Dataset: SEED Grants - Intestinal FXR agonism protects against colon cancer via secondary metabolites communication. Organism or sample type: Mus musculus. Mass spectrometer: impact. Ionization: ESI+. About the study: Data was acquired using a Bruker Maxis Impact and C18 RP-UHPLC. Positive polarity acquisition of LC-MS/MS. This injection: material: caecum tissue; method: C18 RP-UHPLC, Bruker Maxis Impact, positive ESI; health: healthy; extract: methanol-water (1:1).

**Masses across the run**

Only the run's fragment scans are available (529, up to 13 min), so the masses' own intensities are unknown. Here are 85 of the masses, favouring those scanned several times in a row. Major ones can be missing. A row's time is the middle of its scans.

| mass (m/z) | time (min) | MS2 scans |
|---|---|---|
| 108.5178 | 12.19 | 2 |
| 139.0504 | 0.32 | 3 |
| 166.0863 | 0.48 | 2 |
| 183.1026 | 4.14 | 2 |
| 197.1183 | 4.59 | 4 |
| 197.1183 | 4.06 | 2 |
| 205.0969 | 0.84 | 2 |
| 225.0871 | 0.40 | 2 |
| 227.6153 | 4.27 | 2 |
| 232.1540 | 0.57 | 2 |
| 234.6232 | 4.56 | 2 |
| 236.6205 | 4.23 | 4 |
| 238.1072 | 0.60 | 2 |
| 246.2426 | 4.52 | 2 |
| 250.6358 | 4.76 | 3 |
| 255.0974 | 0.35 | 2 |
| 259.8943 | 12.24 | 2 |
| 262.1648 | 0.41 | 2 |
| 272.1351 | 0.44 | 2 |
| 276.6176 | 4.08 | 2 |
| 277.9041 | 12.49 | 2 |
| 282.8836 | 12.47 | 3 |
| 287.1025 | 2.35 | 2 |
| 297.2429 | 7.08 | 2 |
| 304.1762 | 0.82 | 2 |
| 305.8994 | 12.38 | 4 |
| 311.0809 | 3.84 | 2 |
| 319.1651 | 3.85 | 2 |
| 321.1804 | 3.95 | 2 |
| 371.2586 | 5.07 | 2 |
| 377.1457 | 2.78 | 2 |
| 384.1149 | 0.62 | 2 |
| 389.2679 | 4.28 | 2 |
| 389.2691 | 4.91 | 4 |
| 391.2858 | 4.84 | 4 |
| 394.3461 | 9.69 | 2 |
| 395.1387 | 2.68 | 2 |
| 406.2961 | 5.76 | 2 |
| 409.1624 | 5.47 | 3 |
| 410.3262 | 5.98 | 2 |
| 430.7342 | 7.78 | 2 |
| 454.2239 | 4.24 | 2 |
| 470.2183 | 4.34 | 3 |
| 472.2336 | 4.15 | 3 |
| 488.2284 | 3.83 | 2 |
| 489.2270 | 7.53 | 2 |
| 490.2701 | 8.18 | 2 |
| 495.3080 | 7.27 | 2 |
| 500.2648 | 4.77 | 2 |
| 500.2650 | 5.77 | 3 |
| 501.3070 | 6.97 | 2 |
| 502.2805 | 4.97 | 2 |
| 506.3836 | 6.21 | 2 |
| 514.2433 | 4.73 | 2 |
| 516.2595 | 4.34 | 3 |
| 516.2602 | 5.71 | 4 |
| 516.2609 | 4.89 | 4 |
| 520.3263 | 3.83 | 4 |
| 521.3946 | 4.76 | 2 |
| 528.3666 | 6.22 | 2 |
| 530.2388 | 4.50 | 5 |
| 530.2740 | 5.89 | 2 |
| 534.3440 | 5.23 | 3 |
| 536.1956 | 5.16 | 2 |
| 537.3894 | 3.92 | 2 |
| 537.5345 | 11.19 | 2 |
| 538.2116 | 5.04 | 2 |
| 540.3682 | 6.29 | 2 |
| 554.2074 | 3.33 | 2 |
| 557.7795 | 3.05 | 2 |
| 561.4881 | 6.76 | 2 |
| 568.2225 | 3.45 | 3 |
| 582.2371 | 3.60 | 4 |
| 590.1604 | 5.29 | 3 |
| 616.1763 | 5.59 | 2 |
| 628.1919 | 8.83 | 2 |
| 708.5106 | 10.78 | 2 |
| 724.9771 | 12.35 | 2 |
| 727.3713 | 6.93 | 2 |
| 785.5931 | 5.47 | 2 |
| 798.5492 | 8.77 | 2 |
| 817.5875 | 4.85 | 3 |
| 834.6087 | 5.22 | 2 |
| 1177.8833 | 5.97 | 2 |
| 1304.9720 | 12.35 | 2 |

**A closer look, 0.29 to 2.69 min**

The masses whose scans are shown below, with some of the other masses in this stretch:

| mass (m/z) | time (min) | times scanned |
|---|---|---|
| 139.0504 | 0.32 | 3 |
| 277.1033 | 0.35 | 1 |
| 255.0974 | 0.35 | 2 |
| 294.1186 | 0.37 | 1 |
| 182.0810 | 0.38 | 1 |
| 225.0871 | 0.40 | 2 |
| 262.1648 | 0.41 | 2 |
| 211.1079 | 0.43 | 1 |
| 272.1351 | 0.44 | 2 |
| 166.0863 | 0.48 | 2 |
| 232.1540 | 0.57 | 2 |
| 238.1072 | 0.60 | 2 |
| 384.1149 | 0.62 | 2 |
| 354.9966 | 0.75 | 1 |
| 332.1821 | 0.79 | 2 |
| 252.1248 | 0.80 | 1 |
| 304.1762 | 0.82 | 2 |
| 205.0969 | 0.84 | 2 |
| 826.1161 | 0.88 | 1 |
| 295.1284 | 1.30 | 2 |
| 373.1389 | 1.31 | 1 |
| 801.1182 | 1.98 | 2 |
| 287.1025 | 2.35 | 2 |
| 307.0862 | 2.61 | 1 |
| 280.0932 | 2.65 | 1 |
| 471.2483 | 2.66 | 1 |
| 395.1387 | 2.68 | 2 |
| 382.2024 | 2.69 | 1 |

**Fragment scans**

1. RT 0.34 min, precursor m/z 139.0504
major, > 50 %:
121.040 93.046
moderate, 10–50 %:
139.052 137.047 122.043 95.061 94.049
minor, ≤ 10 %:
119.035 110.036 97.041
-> Urocanic acid, C6H6N2O2, [M+H]+, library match (level 2). SMILES O=C(O)C=Cc1c[nH]cn1.
Assigned peaks: m/z 121.040 C6H5N2O+ (H2O lost); m/z 95.061 C5H7N2+ (CO2 lost); m/z 93.046 C5H5N2+ (CH2O2 lost)

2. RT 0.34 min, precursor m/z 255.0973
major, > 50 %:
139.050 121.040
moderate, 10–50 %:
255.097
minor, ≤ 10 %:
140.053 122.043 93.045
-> Composition C11H15N2O5+; not identified further. Confidence 0.99.
Assigned peaks: m/z 255.097 precursor; m/z 139.050 C6H7N2O2+; m/z 121.040 C6H5N2O+; m/z 93.045 C5H5N2+

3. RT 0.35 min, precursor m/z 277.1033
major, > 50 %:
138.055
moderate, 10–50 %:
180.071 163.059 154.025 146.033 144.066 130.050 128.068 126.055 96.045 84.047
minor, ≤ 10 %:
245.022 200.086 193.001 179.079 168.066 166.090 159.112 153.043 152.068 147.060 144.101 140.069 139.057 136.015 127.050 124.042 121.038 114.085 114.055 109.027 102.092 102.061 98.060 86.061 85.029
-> Ion formula probably C10H17N2O7+. Confidence 0.66.
Assigned peaks: m/z 168.066 C8H10NO3+; m/z 159.112 C7H15N2O2+; m/z 144.101 C7H14NO2+; m/z 144.066 C6H10NO3+; m/z 138.055 C7H8NO2+; m/z 130.050 C5H8NO3+; m/z 127.050 C5H7N2O2+; m/z 126.055 C6H8NO2+; m/z 114.055 C5H8NO2+; m/z 102.092 C5H12NO+; m/z 98.060 C5H8NO+; m/z 96.045 C5H6NO+; m/z 85.029 C4H5O2+

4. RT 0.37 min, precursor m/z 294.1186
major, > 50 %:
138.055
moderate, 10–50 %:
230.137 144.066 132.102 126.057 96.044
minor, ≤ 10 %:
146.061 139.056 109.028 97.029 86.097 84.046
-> C11H20NO8+; most likely C11H19NO8 as [M+H]+. No structure assigned. Confidence 0.97. Class: Organooxygen compounds.
Assigned peaks: m/z 146.061 C9H8NO+; m/z 144.066 C6H10NO3+; m/z 138.055 C7H8NO2+; m/z 132.102 C6H14NO2+; m/z 109.028 C6H5O2+; m/z 97.029 C5H5O2+; m/z 96.044 C5H6NO+; m/z 86.097 C5H12N+
Structure candidates for C11H19NO8 [M+H]+, most likely first: N-Acetylmuramic Acid, CC(=O)NC1C(O)OC(CO)C(O)C1OC(C)C(=O)O 0.49; something else 0.51

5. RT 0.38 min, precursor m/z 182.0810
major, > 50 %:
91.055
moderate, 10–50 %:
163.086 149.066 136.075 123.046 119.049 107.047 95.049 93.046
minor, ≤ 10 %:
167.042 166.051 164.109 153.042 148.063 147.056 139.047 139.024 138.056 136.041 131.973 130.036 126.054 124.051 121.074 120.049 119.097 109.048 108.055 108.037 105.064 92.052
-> Composition C9H12NO3+; not identified further. Confidence 1.00.
Assigned peaks: m/z 166.051 C8H8NO3+ (CH4 lost); m/z 138.056 C7H8NO2+ (C2H4O lost); m/z 126.054 C6H8NO2+ (C3H4O lost); m/z 119.049 C8H7O+ (CH5NO2 lost); m/z 95.049 C6H7O+ (C3H5NO2 lost); m/z 91.055 C7H7+ (C2H5NO3 lost)

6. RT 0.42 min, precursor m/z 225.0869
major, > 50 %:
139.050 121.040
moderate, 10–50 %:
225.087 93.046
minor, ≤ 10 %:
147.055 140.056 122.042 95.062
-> C10H13N2O4+; most likely C10H12N2O4 as [M+H]+. No structure assigned. Confidence 0.99.
Assigned peaks: m/z 225.087 precursor; m/z 147.055 C8H7N2O+ (C2H6O3 lost); m/z 139.050 C6H7N2O2+ (C4H6O2 lost); m/z 121.040 C6H5N2O+; m/z 93.046 C5H5N2+
Structure candidates for C10H12N2O4 [M+H]+, most likely first: CC(CC(=O)O)OC(=O)C=Cc1c[nH]cn1 (in silico) 0.16; 3-[1-(1-acetyloxyethyl)imidazol-4-yl]prop-2-enoic acid, CC(=O)OC(C)n1cnc(C=CC(=O)O)c1 0.07; O=C(O)CCCOC(=O)C=Cc1c[nH]cn1 (in silico) 0.03; something else 0.74

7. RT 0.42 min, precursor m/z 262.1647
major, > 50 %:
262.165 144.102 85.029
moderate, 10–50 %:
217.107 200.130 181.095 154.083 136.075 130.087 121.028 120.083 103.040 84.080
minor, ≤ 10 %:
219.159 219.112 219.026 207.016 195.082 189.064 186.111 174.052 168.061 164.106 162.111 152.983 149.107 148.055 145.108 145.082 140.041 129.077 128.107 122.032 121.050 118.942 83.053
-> Fragments are those of a acylcarnitine. Mass fits CAR 5:0;O, C12H23NO5, as [M+H]+.
Assigned peaks: m/z 262.165 precursor; m/z 219.159 C11H23O4+ (HNCO lost); m/z 217.107 C10H17O5+ (C2H7N lost); m/z 144.102 C7H14NO2+; m/z 130.087 C6H12NO2+; m/z 128.107 C7H14NO+; m/z 121.050 C4H9O4+; m/z 121.028 C7H5O2+; m/z 85.029 C4H5O2+; m/z 84.080 C5H10N+

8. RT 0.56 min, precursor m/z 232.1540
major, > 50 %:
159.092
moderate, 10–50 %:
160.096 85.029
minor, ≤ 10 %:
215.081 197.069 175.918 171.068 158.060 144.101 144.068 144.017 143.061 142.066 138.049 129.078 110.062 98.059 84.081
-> Ion formula probably C11H22NO4+. Some main peaks are unassigned, so the spectrum may be mixed.

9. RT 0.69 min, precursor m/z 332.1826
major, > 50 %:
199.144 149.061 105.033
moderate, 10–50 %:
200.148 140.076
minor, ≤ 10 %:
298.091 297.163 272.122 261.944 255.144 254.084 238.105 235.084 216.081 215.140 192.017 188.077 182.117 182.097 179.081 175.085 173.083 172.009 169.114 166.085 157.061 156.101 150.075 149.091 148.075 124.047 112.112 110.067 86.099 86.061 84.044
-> Small ions: 157.061 C6H9N2O3+, 112.112 C7H14N+. No confident formula. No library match.

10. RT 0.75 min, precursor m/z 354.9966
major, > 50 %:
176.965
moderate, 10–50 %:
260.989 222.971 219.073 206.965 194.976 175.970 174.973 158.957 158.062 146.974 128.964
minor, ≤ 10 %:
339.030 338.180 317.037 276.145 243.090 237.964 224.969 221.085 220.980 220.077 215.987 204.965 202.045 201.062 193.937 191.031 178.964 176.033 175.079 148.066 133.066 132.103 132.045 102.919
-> Small ions: 132.103 C6H14NO2+. No confident formula. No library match.

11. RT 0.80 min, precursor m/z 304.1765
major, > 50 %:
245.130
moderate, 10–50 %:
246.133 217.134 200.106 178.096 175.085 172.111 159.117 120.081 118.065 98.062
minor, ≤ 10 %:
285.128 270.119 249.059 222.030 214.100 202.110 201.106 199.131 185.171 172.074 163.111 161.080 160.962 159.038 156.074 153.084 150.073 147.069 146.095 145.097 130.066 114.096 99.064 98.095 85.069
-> Ion formula probably C15H22N5O2+. Confidence 0.61.
Assigned peaks: m/z 245.130 C14H17N2O2+ (CH5N3 lost); m/z 217.134 C13H17N2O+ (C2H5N3O lost); m/z 202.110 C10H12N5+; m/z 200.106 C11H12N4+•; m/z 175.085 C8H9N5+•; m/z 159.117 C12H15+; m/z 145.097 C6H13N2O2+; m/z 120.081 C8H10N+; m/z 118.065 C8H8N+
Structure candidates for C15H21N5O2 [M+H]+, most likely first: N=C(N)NCCCC1NC(=O)C(Cc2ccccc2)NC1=O 0.44; something else 0.56

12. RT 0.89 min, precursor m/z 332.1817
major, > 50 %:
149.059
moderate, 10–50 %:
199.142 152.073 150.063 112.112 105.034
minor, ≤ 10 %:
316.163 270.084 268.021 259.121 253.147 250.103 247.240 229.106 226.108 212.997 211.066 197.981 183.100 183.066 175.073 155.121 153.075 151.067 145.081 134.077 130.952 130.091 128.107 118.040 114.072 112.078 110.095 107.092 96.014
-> Small ions: 118.040 C6H4N3+, 112.112 C7H14N+. No confident formula. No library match.

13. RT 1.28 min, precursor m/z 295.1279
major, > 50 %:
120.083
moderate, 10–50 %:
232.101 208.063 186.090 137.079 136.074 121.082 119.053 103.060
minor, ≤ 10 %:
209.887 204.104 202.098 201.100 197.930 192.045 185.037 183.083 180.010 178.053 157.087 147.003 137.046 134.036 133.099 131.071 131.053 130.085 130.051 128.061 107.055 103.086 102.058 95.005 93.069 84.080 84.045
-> Composition C14H19N2O5+; not identified further. Some main peaks are unassigned, so the spectrum may be mixed.

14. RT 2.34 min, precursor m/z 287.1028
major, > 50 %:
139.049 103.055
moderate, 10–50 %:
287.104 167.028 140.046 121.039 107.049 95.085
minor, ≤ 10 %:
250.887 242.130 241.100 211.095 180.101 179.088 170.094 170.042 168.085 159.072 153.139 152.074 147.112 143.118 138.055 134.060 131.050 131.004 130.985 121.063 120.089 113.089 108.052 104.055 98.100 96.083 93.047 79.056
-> C15H15N2O4+; most likely C15H14N2O4 as [M+H]+. No structure assigned. Confidence 0.76.
Assigned peaks: m/z 287.104 precursor; m/z 140.046 C7H8O3+•; m/z 138.055 C7H8NO2+; m/z 134.060 C8H8NO+; m/z 131.050 C9H7O+; m/z 107.049 C7H7O+; m/z 103.055 C8H7+; m/z 95.085 C7H11+

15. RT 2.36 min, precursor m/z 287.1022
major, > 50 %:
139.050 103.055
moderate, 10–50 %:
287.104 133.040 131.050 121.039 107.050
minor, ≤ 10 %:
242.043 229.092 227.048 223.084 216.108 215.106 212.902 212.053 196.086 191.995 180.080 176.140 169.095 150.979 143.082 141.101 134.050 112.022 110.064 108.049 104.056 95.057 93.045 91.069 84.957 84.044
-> C15H15N2O4+; most likely C15H14N2O4 as [M+H]+. No structure assigned. Confidence 0.86.
Assigned peaks: m/z 287.104 precursor; m/z 139.050 C6H7N2O2+; m/z 133.040 C7H5N2O+; m/z 131.050 C9H7O+; m/z 121.039 C6H5N2O+; m/z 107.050 C7H7O+; m/z 103.055 C8H7+; m/z 93.045 C5H5N2+; m/z 84.044 C4H6NO+
Structure candidates for C15H14N2O4 [M+H]+, most likely first: O=C(CCc1ccccc1O)Nc1ncccc1C(=O)O 0.04; O=C(CCc1ccccc1O)Nc1cccnc1C(=O)O 0.04; O=C(CCc1ccccc1O)Nc1cnccc1C(=O)O 0.03; something else 0.89

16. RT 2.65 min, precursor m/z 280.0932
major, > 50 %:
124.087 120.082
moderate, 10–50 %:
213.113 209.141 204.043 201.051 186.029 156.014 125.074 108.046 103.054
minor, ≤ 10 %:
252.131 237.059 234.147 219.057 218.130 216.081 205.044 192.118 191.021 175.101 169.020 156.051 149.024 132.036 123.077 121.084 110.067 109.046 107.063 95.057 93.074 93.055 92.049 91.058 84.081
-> Small ions: 120.082 C8H10N+, 103.054 C8H7+, 93.055 C3H9O3+, 92.049 C6H6N+, 84.081 C5H10N+. No confident formula. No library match.

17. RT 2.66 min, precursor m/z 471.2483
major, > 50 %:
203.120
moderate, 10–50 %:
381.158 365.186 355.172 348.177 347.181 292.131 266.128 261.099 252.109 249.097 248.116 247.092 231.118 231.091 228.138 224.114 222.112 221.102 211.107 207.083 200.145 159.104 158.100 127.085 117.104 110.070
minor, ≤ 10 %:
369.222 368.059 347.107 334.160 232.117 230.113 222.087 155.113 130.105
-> No confident formula. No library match.

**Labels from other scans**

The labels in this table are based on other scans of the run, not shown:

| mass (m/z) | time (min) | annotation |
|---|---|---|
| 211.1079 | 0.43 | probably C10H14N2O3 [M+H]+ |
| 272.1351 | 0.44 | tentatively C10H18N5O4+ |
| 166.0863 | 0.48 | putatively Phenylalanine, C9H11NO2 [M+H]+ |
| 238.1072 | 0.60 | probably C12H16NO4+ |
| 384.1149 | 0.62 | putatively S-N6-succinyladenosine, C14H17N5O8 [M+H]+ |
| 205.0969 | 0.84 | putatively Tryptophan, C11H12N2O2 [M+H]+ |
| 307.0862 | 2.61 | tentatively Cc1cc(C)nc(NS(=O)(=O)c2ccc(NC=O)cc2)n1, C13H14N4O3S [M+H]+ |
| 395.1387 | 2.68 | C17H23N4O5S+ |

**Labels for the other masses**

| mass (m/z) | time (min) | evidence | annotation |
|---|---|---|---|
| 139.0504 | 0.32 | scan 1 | putatively Urocanic acid, C6H6N2O2 [M+H]+ |
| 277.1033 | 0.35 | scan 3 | tentatively C10H17N2O7+ |
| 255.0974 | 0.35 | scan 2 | C11H15N2O5+ |
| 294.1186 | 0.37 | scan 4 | probably C11H19NO8 [M+H]+ |
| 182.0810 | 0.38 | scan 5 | C9H12NO3+ |
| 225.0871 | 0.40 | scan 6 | probably C10H12N2O4 [M+H]+ |
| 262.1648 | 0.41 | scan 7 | CAR 5:0;O, C12H23NO5 [M+H]+ |
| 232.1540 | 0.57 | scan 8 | tentatively C11H22NO4+ (the spectrum may be mixed) |
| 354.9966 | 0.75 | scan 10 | unknown |
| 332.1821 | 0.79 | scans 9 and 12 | unknown |
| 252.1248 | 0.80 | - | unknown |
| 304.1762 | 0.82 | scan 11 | tentatively C15H22N5O2+ |
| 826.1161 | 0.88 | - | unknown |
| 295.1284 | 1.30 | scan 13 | probably C14H19N2O5+ (the spectrum may be mixed) |
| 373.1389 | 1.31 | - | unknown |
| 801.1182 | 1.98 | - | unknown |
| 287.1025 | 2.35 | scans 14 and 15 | probably C15H14N2O4 [M+H]+ |
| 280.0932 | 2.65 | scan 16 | unknown |
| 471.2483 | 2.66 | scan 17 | unknown |
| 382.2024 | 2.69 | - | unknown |